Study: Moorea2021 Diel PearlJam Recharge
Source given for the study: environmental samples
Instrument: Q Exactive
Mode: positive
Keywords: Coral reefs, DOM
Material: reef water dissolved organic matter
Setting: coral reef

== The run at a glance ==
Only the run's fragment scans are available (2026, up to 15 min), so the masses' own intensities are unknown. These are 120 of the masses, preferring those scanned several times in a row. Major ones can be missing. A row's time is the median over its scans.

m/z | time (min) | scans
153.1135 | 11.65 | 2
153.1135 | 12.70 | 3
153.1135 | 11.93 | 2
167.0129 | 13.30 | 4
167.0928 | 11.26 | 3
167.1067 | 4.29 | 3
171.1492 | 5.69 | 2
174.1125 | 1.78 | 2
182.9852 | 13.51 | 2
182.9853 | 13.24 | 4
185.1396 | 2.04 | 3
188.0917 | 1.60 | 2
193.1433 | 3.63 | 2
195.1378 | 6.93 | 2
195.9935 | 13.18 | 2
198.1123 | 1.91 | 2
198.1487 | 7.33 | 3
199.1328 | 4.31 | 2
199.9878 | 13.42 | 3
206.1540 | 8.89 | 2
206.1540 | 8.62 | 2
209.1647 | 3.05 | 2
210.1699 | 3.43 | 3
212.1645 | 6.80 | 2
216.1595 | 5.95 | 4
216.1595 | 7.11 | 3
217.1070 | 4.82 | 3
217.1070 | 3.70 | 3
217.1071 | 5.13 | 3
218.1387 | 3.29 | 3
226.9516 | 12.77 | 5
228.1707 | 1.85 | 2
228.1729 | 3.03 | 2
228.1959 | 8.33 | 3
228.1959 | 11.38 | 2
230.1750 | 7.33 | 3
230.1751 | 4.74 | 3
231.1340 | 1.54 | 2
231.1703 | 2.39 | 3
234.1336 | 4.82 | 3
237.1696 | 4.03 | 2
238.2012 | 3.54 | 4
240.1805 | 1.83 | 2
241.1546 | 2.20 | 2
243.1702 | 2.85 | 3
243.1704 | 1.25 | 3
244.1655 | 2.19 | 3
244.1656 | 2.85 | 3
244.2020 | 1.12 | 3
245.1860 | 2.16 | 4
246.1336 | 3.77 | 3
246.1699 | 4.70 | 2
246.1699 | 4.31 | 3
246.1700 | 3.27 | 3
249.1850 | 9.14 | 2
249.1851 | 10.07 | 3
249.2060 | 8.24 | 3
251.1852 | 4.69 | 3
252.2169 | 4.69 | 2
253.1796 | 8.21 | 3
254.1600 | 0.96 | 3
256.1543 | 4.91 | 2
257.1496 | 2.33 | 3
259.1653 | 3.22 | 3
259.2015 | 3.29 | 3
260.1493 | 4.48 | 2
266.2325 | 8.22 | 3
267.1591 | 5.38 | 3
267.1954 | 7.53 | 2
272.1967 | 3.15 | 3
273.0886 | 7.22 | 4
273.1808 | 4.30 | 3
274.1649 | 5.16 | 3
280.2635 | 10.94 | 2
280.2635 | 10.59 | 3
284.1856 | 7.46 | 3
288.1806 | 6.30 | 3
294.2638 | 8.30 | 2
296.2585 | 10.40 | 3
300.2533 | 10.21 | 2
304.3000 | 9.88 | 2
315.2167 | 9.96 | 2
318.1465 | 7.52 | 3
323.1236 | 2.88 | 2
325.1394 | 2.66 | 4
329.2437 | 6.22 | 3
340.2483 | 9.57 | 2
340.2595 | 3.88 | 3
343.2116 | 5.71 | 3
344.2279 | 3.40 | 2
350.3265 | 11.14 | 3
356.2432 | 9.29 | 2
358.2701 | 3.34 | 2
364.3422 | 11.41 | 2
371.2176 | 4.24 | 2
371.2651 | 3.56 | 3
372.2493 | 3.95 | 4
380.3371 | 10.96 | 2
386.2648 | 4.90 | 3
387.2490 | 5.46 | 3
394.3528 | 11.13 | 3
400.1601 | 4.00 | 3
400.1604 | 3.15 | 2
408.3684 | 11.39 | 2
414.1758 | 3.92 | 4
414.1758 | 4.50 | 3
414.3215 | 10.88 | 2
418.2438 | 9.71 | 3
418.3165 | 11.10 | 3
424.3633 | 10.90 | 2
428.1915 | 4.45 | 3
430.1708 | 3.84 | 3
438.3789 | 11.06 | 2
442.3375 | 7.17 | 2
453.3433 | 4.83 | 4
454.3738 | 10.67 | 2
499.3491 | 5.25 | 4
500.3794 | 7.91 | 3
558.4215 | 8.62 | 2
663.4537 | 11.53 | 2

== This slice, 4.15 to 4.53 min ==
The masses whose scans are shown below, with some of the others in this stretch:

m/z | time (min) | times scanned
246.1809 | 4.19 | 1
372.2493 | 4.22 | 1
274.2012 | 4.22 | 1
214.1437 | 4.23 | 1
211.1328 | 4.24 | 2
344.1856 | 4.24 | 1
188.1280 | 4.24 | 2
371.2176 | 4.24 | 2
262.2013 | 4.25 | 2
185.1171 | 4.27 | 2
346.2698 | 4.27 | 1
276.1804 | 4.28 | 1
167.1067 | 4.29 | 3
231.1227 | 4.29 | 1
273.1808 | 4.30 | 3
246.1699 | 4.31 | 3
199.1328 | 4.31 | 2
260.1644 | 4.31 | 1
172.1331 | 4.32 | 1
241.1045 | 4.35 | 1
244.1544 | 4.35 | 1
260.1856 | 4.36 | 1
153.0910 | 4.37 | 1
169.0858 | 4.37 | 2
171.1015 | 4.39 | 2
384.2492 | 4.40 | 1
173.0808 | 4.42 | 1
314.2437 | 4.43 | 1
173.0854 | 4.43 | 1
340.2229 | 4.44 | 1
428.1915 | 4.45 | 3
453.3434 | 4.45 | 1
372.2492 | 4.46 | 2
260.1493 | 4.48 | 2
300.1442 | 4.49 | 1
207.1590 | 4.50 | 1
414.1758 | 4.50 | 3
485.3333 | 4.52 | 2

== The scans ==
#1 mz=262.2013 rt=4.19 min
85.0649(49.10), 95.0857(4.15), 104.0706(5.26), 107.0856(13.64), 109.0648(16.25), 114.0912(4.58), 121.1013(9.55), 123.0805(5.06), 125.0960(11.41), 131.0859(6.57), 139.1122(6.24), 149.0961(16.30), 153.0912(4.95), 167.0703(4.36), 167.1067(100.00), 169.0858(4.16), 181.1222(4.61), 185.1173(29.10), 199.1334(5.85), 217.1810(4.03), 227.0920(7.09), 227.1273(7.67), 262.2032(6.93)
C13H28NO4+; most likely C13H24O4 as [M+NH4]+. No structure assigned.
Peak formulas, by exact mass:
  85.0649 C5H9O+
  95.0857 C7H11+
  107.0856 C8H11+
  109.0648 C7H9O+
  121.1013 C9H13+
  123.0805 C8H11O+
  125.0960 C8H13O+
  131.0859 C10H11+
  139.1122 C9H15O+
  149.0961 C10H13O+
  167.1067 C10H15O2+
  181.1222 C11H17O2+
  185.1173 C10H17O3+
  199.1334 C11H19O3+
  262.2032 C13H28NO4+ (precursor)

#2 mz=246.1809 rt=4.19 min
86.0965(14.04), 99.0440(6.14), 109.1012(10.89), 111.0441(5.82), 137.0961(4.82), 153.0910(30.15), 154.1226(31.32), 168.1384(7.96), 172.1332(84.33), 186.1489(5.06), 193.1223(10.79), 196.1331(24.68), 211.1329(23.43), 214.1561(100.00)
C11H24N3O3+; most likely C11H23N3O3 as [M+H]+. No structure assigned. A better scan would help confirm this.
Peak formulas, by exact mass:
  86.0965 C5H12N+
  99.0440 C5H7O2+
  109.1012 C8H13+
  111.0441 C6H7O2+
  137.0961 C9H13O+
  153.0910 C9H13O2+
  154.1226 C9H16NO+ loss of C2H8N2O2
  168.1384 C10H18NO+ loss of CH6N2O2
  172.1332 C9H18NO2+ loss of C2H6N2O
  186.1489 C10H20NO2+ loss of CH4N2O
  214.1561 C10H20N3O2+ loss of CH4O

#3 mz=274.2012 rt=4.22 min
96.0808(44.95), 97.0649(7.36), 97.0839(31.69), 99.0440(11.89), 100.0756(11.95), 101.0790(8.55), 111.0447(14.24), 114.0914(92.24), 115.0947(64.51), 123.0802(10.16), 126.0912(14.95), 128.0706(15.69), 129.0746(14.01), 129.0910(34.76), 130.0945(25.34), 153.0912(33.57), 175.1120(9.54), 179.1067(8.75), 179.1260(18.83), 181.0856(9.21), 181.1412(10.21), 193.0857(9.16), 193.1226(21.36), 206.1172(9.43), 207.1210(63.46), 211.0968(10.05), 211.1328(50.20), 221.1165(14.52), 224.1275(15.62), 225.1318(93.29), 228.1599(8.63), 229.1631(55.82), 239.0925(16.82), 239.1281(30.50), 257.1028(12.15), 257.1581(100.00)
Composition C14H28NO4+; not identified further. A better scan would help confirm this. Some main peaks are unassigned, so the spectrum may be mixed.

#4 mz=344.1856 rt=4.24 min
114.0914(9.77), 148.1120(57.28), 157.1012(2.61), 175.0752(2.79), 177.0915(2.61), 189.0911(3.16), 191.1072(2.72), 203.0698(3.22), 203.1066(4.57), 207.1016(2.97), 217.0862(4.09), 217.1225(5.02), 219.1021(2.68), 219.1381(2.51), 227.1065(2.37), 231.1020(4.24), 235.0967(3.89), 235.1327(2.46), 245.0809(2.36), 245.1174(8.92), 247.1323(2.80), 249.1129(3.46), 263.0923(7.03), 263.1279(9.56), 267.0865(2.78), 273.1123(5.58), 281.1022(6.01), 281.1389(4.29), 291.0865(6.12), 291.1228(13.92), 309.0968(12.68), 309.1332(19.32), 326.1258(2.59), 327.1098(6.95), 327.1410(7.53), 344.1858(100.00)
Ion formula probably C20H26NO4+.
Peak formulas, by exact mass:
  114.0914 C6H12NO+
  148.1120 C10H14N+
  157.1012 C12H13+
  175.0752 C11H11O2+
  177.0915 C11H13O2+
  189.0911 C12H13O2+
  191.1072 C12H15O2+
  203.0698 C12H11O3+
  203.1066 C13H15O2+
  207.1016 C12H15O3+
  217.0862 C13H13O3+
  217.1225 C14H17O2+
  219.1021 C13H15O3+
  219.1381 C14H19O2+
  227.1065 C15H15O2+
  231.1020 C14H15O3+
  235.0967 C13H15O4+
  235.1327 C14H19O3+
  245.0809 C14H13O4+ loss of C6H13N
  245.1174 C15H17O3+ loss of C5H9NO
  247.1323 C15H19O3+ loss of C5H7NO
  249.1129 C14H17O4+ loss of C6H9N
  263.1279 C15H19O4+ loss of C5H7N
  273.1123 C16H17O4+ loss of C4H9N
  344.1858 C20H26NO4+ (precursor)

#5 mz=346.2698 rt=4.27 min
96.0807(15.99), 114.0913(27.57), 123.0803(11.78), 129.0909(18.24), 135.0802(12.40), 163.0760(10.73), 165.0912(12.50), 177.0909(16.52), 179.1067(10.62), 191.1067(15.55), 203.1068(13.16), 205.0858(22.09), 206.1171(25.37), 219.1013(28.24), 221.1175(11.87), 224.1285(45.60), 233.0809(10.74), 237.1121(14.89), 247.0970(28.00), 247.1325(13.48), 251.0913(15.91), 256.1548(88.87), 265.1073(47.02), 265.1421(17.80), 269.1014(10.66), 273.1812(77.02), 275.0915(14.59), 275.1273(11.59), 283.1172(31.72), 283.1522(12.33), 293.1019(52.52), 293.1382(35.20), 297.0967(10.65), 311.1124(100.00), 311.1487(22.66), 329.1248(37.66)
Low-mass fragments fit 135.0802 C9H11O+, 129.0909 C7H13O2+, 123.0803 C8H11O+, 114.0913 C6H12NO+, 96.0807 C6H10N+.

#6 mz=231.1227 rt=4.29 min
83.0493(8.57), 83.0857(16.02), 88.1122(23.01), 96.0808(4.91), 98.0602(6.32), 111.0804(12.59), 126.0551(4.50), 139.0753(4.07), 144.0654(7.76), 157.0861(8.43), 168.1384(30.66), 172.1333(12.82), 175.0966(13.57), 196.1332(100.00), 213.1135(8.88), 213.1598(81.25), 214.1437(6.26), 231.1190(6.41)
Composition C11H19O5+; not identified further. A better scan would help confirm this. Some main peaks are unassigned, so the spectrum may be mixed.

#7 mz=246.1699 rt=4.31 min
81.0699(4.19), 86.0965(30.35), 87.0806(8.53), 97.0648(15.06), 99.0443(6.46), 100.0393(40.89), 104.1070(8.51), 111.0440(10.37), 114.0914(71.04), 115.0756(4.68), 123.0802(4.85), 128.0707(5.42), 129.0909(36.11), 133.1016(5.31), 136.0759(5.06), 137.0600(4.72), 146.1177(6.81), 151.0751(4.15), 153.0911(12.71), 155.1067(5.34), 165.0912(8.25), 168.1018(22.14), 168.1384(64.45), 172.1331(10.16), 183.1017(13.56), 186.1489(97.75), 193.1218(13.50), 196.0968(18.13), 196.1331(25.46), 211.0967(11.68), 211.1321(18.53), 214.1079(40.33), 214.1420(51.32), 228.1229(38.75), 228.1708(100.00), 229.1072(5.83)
Composition C12H24NO4+; not identified further.
Peak formulas, by exact mass:
  81.0699 C6H9+
  86.0965 C5H12N+
  87.0806 C5H11O+
  97.0648 C6H9O+
  99.0443 C5H7O2+
  100.0393 C4H6NO2+
  104.1070 C5H14NO+
  111.0440 C6H7O2+
  114.0914 C6H12NO+
  115.0756 C6H11O2+
  123.0802 C8H11O+
  128.0707 C6H10NO2+
  129.0909 C7H13O2+
  133.1016 C10H13+
  146.1177 C7H16NO2+
  151.0751 C9H11O2+
  153.0911 C9H13O2+
  155.1067 C9H15O2+ loss of C3H9NO2
  165.0912 C10H13O2+
  168.1018 C9H14NO2+
  168.1384 C10H18NO+ loss of C2H6O3
  172.1331 C9H18NO2+ loss of C3H6O2
  183.1017 C10H15O3+
  186.1489 C10H20NO2+ loss of C2H4O2
  193.1218 C12H17O2+ loss of 2 H2O + NH3
  196.1331 C11H18NO2+
  211.1321 C12H19O3+ loss of H2O + NH3

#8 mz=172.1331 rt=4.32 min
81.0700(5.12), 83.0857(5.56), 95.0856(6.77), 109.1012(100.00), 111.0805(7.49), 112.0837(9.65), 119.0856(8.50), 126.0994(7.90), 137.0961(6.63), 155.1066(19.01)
C9H18NO2+; most likely C9H14O2 as [M+NH4]+. No structure assigned.
Peak formulas, by exact mass:
  81.0700 C6H9+ loss of C3H9NO2
  83.0857 C6H11+ loss of C3H7NO2
  95.0856 C7H11+ loss of C2H7NO2
  109.1012 C8H13+ loss of CH5NO2
  111.0805 C7H11O+ loss of C2H7NO
  119.0856 C9H11+ loss of 2 H2O + NH3
  137.0961 C9H13O+ loss of H2O + NH3
  155.1066 C9H15O2+ loss of NH3

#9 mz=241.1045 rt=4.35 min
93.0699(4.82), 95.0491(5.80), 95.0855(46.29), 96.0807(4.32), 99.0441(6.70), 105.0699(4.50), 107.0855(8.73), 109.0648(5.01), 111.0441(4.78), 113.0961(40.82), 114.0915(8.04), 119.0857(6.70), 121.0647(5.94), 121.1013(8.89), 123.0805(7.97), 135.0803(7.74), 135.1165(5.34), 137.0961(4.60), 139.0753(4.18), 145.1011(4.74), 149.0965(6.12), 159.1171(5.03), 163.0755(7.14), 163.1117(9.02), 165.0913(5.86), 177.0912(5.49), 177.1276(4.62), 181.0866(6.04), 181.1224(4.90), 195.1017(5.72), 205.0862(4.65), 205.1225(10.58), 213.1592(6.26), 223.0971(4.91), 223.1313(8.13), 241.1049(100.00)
Ion formula probably C10H18NaO5+. This spectrum alone may not be enough to confirm it.
Peak formulas, by exact mass:
  93.0699 C7H9+
  95.0491 C6H7O+
  95.0855 C7H11+
  99.0441 C5H7O2+
  105.0699 C8H9+
  107.0855 C8H11+
  109.0648 C7H9O+
  111.0441 C6H7O2+
  113.0961 C7H13O+
  119.0857 C9H11+
  121.0647 C8H9O+
  121.1013 C9H13+
  123.0805 C8H11O+
  135.0803 C9H11O+
  137.0961 C9H13O+
  139.0753 C8H11O2+
  149.0965 C10H13O+
  163.0755 C10H11O2+
  165.0913 C10H13O2+
  181.0866 C10H13O3+
  241.1049 C10H18NaO5+ (precursor)

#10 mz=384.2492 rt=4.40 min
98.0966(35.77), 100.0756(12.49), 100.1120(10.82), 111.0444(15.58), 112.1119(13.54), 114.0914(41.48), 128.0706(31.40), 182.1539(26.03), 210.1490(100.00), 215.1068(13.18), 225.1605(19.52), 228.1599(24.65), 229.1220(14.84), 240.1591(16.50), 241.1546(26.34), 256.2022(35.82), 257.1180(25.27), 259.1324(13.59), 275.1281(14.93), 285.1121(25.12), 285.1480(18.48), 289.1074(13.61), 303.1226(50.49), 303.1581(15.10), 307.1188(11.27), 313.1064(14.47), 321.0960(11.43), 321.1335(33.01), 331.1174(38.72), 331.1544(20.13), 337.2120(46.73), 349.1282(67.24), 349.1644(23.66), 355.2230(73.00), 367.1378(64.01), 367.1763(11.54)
Ion formula probably C19H34N3O5+.
Peak formulas, by exact mass:
  98.0966 C6H12N+
  100.0756 C5H10NO+
  100.1120 C6H14N+
  111.0444 C6H7O2+
  112.1119 C7H14N+
  114.0914 C6H12NO+
  128.0706 C6H10NO2+
  182.1539 C11H20NO+
  210.1490 C12H20NO2+
  225.1605 C12H21N2O2+
  228.1599 C12H22NO3+
  240.1591 C13H22NO3+
  241.1546 C12H21N2O3+
  256.2022 C13H26N3O2+
  259.1324 C16H19O3+
  337.2120 C18H29N2O4+ loss of CH5NO
  355.2230 C18H31N2O5+ loss of CH3N

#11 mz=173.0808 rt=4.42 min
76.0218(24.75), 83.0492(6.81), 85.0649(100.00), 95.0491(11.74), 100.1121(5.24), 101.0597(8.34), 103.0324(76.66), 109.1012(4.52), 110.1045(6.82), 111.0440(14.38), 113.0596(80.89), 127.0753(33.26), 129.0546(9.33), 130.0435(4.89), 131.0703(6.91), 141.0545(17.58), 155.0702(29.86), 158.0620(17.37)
Neutral losses: H2O to 155.0702, CH4O to 141.0545, CH2O2 to 127.0753, C2H4O2 to 113.0596. Low-mass fragments fit 155.0702 C8H11O3+, 141.0545 C7H9O3+, 131.0703 C6H11O3+, 129.0546 C6H9O3+, 127.0753 C7H11O2+, 113.0596 C6H9O2+, 111.0440 C6H7O2+, 101.0597 C5H9O2+, 95.0491 C6H7O+, 85.0649 C5H9O+, 83.0492 C5H7O+.

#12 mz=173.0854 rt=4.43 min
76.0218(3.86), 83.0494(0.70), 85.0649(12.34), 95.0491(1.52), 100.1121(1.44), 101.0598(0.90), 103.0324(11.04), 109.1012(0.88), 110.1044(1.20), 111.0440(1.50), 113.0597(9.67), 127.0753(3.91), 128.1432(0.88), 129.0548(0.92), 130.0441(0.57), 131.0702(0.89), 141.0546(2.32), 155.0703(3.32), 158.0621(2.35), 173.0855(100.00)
Ion formula probably C6H13N4S+.

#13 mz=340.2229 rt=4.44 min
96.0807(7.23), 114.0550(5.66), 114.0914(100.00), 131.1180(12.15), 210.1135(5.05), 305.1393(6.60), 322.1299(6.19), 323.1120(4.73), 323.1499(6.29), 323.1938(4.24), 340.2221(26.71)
Ion formula probably C17H30N3O4+.
Peak formulas, by exact mass:
  96.0807 C6H10N+
  114.0550 C5H8NO2+
  114.0914 C6H12NO+
  131.1180 C6H15N2O+
  210.1135 C11H16NO3+
  340.2221 C17H30N3O4+ (precursor)

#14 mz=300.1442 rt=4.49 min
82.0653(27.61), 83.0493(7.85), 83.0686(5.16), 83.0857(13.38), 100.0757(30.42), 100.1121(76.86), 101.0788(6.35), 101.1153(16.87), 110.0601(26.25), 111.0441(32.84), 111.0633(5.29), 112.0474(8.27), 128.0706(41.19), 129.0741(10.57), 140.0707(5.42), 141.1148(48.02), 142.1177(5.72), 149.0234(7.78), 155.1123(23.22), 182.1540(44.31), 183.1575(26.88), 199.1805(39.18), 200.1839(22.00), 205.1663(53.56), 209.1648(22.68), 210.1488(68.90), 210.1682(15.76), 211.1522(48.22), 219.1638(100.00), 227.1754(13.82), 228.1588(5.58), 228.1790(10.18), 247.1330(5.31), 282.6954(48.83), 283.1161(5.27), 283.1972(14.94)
Composition C14H22NO6+; not identified further. A better scan would help confirm this.

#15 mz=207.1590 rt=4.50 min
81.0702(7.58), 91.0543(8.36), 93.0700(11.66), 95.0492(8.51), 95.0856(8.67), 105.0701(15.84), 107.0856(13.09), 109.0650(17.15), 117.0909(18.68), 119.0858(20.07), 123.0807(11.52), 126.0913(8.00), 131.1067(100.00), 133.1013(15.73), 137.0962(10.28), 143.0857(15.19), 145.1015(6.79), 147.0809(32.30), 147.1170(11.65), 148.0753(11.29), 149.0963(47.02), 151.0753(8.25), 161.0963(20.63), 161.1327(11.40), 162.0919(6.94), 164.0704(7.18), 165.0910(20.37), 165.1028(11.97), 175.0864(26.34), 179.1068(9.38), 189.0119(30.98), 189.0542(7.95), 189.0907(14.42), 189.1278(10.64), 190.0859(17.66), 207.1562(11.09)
C10H23O4+; most likely C10H22O4 as [M+H]+. No structure assigned.

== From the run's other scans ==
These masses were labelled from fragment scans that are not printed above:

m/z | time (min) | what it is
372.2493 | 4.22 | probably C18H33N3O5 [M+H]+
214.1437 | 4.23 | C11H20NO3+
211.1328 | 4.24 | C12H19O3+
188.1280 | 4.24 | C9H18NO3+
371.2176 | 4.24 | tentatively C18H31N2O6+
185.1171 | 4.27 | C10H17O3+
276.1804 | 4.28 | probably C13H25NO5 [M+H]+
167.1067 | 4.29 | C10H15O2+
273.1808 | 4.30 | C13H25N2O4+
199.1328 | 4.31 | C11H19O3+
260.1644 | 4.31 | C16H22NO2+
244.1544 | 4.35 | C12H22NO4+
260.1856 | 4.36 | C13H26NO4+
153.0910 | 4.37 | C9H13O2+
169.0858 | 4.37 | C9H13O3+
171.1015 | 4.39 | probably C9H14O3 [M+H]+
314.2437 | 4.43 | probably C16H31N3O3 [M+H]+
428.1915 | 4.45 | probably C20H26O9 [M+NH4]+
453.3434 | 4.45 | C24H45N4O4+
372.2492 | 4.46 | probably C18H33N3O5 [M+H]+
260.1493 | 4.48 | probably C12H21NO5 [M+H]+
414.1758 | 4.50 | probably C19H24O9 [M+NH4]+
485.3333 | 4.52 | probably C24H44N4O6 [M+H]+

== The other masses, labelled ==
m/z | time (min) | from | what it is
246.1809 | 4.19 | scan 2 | probably C11H23N3O3 [M+H]+
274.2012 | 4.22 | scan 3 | probably C14H28NO4+ (the spectrum may be mixed)
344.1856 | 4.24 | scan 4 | tentatively C20H26NO4+
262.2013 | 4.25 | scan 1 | probably C13H24O4 [M+NH4]+
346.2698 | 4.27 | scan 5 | unassigned
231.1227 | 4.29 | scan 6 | probably C11H19O5+ (the spectrum may be mixed)
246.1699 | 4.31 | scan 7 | C12H24NO4+
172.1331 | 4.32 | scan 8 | probably C9H14O2 [M+NH4]+
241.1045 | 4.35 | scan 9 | tentatively C10H18NaO5+
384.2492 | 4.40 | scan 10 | tentatively C19H34N3O5+
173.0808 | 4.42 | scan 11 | unassigned
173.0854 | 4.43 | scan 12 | tentatively C6H13N4S+
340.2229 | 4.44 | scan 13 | tentatively C17H30N3O4+
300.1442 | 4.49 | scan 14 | probably C14H22NO6+
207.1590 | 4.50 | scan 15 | probably C10H22O4 [M+H]+